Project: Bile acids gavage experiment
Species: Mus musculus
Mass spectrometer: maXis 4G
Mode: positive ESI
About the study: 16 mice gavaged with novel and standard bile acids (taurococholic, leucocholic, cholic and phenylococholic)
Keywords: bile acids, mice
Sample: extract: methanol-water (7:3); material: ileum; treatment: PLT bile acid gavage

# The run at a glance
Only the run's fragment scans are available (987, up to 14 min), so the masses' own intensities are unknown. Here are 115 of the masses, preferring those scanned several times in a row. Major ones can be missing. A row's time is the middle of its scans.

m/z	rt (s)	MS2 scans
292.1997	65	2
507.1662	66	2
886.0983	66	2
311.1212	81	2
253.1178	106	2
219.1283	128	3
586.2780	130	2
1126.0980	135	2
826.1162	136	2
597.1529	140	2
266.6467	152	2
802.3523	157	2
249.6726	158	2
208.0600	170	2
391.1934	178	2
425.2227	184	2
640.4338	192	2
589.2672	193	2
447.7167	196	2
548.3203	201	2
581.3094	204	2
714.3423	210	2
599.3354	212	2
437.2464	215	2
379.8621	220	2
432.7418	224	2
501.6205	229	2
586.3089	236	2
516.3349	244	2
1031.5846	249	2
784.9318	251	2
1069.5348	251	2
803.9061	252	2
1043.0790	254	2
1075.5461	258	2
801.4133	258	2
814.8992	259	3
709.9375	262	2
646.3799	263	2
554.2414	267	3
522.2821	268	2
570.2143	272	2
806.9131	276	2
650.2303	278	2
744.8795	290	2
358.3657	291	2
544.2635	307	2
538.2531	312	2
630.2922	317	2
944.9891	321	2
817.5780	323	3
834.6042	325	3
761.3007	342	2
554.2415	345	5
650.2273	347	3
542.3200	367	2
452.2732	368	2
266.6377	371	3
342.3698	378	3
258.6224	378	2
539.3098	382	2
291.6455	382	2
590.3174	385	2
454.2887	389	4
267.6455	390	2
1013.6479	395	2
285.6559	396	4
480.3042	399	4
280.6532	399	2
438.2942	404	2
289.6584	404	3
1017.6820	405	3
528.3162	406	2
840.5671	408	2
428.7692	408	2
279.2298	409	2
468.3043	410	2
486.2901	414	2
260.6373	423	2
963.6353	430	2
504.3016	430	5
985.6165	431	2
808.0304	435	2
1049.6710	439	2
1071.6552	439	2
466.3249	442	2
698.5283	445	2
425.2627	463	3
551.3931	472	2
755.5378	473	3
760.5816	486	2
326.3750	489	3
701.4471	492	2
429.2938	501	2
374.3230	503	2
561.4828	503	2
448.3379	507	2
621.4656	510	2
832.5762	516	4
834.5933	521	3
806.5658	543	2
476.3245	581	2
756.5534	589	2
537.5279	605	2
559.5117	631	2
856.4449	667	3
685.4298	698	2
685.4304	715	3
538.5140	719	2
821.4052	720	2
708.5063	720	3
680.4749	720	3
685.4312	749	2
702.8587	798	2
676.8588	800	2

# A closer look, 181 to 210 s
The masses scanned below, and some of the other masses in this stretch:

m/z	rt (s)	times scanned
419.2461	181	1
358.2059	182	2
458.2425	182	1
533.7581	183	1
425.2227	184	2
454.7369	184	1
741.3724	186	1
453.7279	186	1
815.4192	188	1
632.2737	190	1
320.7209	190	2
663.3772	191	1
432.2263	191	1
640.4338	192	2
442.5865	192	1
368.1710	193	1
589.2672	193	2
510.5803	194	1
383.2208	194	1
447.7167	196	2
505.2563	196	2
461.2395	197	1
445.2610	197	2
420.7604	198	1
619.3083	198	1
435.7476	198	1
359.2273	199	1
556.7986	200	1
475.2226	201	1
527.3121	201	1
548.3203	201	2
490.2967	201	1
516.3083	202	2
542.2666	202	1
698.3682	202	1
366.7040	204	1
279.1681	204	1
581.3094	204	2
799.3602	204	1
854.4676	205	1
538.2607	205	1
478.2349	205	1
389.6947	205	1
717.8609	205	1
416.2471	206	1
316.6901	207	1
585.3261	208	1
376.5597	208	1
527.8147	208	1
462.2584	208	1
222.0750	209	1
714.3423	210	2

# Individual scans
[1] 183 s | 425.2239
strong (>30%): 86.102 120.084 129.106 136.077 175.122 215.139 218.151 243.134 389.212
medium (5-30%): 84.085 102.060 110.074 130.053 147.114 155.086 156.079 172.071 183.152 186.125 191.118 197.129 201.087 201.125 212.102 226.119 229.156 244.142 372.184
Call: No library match. No formula scored well. Small ions: 155.086 C12H11+, 136.077 C8H10NO+. Often a marker: 136.077 (tyrosine immonium); isomers are possible.

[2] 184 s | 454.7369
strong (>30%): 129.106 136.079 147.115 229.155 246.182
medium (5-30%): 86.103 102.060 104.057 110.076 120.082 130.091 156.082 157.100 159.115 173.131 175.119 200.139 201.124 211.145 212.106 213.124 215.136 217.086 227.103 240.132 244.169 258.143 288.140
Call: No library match. No formula scored well. Small ions: 156.082 C11H10N+, 120.082 C8H10N+.

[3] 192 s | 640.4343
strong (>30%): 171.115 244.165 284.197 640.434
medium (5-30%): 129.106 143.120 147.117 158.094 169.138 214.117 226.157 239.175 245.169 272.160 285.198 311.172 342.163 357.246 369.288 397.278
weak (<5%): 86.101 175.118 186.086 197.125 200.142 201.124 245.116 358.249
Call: Peaks explained: 357.246 C12H33N6O6+, 171.115 C8H15N2O2+, 147.117 C11H15+. Likely formula C31H57N7O7 ([M+H]+, ion C31H58N7O7+).

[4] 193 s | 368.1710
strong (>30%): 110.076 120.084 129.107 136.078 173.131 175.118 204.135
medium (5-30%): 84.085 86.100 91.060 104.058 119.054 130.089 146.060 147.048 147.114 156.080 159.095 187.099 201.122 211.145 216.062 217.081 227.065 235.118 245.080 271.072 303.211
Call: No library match. No formula scored well. Small ions: 147.114 C6H15N2O2+.

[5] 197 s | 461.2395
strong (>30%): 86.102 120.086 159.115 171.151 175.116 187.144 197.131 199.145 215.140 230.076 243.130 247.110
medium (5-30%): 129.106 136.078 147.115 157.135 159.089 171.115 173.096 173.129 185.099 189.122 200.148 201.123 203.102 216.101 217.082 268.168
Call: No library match. No formula scored well. Small ions: 173.129 C8H17N2O2+, 157.135 C8H17N2O+.

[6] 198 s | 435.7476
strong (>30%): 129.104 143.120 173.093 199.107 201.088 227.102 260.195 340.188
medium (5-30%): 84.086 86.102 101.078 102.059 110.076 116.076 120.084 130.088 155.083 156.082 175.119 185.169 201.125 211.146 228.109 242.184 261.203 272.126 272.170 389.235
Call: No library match. No formula scored well. Small ions: 173.093 C7H13N2O3+, 156.082 C11H10N+, 155.083 C7H11N2O2+.

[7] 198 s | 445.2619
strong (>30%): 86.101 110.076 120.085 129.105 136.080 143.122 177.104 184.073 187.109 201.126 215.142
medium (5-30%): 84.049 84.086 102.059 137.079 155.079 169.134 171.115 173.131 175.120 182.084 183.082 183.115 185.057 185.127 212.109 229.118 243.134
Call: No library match. No formula scored well. Small ions: 169.134 C9H17N2O+.

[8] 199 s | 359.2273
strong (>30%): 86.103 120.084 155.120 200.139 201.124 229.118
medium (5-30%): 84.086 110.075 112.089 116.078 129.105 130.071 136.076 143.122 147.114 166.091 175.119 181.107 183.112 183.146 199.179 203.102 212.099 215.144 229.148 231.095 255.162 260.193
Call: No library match. No formula scored well. Small ions: 136.076 C8H10NO+.

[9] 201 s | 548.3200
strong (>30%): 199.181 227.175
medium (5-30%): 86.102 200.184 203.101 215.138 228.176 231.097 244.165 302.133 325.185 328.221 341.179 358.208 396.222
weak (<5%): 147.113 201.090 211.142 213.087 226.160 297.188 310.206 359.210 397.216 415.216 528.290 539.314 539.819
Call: Best ion formula, uncertain: C27H50NO8S+. The call may need more than this one scan. Much of the strong signal is not assigned to this ion.

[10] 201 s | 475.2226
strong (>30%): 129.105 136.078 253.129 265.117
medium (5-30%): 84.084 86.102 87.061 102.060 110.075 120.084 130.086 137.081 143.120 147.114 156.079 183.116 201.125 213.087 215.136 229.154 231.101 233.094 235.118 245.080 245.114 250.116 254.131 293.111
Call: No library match. No formula scored well. Small ions: 147.114 C6H15N2O2+.

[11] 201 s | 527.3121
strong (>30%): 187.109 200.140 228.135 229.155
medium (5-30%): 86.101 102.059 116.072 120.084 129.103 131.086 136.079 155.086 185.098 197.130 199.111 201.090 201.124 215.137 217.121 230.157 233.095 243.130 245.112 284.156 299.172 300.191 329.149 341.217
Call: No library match. No formula scored well. Small ions: 155.086 C12H11+, 131.086 C10H11+, 129.103 C6H13N2O+.

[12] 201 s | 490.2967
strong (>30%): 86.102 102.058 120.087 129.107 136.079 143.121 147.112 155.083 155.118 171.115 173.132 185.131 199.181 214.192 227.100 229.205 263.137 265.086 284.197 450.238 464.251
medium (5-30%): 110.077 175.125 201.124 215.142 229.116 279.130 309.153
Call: Best ion formula, uncertain: C24H44NO9+. The call may need more than this one scan. Much of the strong signal is not assigned to this ion.

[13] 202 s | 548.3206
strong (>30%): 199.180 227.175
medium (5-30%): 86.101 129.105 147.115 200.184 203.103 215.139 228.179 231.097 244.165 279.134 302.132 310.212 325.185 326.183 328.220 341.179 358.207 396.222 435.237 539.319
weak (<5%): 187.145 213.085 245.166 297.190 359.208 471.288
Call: Best ion formula, uncertain: C27H50NO8S+. The call may need more than this one scan. Much of the strong signal is not assigned to this ion.

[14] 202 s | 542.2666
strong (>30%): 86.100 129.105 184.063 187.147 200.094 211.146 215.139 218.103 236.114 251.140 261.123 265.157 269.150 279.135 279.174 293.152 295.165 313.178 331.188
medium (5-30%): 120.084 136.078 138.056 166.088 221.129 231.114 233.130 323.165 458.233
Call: Peaks explained: 313.178 C15H25N2O5+, 265.157 C14H21N2O3+, 251.140 C13H19N2O3+, 236.114 C9H18NO6+. Likely formula C25H39N3O10 ([M+H]+, ion C25H40N3O10+). Class: Carboxylic acids and derivatives.
Ranked candidates for C25H39N3O10 [M+H]+: CC(C)CC(NC(=O)C(NCC(=O)C(O)C(O)C(O)CO)C(C)O)C(=O)NC(Cc1ccccc1)C(=O)O (in silico), p=0.18; CCC(C)C(NC(=O)C(NCC(=O)C(O)C(O)C(O)CO)C(C)O)C(=O)NC(Cc1ccccc1)C(=O)O (in silico), p=0.03; not listed, p=0.79

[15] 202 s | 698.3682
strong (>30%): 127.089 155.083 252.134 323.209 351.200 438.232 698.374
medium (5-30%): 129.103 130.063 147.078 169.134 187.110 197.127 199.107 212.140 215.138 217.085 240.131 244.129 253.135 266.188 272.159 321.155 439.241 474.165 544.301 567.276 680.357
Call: Fragments: 438.232 C15H32N7O8+, 351.200 C12H27N6O6+, 323.209 C16H27N4O3+, 217.085 C9H9N6O+, 155.083 C7H11N2O2+, 129.103 C6H13N2O+. Best ion formula, uncertain: C31H52N7O11+.

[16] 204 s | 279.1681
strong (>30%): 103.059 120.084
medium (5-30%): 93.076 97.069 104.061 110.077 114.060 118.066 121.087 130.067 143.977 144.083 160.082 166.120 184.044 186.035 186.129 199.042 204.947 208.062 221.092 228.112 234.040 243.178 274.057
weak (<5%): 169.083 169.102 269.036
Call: Composition C15H23N2O3+; not identified further. Much of the strong signal is not assigned to this ion.

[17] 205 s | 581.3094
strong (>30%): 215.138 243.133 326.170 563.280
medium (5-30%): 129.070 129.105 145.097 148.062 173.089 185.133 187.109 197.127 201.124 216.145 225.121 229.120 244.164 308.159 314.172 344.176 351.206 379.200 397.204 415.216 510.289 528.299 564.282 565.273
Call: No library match. No formula scored well. Small ions: 145.097 C6H13N2O2+, 129.070 C10H9+.

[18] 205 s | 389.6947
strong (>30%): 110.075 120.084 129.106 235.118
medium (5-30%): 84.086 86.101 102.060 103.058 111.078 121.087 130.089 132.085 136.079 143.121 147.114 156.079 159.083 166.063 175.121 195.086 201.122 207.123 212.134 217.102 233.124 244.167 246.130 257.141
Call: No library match. No formula scored well. Small ions: 147.114 C6H15N2O2+.

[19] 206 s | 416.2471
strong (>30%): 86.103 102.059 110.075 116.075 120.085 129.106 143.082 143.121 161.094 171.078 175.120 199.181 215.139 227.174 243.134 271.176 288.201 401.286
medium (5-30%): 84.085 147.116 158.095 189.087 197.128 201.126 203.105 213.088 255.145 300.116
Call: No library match. No formula scored well. Small ions: 143.082 C6H11N2O2+.

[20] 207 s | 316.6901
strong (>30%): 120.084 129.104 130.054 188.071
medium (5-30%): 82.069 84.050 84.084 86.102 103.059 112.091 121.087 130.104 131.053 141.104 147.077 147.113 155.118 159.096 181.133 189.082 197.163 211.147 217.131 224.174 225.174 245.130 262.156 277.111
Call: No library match. No formula scored well.

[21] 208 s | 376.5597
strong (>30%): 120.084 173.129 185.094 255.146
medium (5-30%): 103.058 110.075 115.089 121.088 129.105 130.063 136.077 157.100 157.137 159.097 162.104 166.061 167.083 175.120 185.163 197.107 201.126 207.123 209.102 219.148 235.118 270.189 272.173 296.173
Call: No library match. No formula scored well. Small ions: 162.104 C9H12N3+.

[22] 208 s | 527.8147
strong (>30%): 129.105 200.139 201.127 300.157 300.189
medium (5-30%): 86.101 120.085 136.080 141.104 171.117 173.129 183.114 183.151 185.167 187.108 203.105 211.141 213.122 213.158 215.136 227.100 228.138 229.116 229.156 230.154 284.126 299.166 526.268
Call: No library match. No formula scored well.

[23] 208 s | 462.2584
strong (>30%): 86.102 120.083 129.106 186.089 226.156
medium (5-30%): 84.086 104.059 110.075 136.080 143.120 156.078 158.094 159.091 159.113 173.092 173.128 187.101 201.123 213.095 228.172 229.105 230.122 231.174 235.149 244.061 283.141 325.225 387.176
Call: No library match. No formula scored well. Small ions: 159.113 C7H15N2O2+.

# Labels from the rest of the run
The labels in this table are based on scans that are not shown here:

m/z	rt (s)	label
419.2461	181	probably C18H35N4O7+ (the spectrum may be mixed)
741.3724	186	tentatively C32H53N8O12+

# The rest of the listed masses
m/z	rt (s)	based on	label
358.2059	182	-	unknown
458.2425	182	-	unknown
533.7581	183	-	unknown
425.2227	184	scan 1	unknown
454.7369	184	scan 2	unknown
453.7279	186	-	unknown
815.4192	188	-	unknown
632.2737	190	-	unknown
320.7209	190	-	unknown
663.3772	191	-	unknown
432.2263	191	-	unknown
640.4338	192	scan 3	probably C31H57N7O7 [M+H]+
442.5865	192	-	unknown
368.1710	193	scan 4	unknown
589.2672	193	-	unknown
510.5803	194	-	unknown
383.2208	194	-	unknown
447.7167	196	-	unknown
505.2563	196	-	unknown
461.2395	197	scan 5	unknown
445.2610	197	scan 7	unknown
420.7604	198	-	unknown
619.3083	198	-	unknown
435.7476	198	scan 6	unknown
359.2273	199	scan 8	unknown
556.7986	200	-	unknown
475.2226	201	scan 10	unknown
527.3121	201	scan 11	unknown
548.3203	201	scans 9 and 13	tentatively C27H50NO8S+ (the spectrum may be mixed)
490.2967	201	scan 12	tentatively C24H44NO9+ (the spectrum may be mixed)
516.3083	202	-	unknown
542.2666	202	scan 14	probably C25H39N3O10 [M+H]+
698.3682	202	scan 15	tentatively C31H52N7O11+
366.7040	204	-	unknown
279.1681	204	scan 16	probably C15H23N2O3+ (the spectrum may be mixed)
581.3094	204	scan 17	unknown
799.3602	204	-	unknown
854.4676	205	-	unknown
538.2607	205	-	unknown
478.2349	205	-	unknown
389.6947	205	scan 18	unknown
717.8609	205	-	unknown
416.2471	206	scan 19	unknown
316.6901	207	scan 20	unknown
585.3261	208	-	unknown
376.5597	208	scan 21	unknown
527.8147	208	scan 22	unknown
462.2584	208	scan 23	unknown
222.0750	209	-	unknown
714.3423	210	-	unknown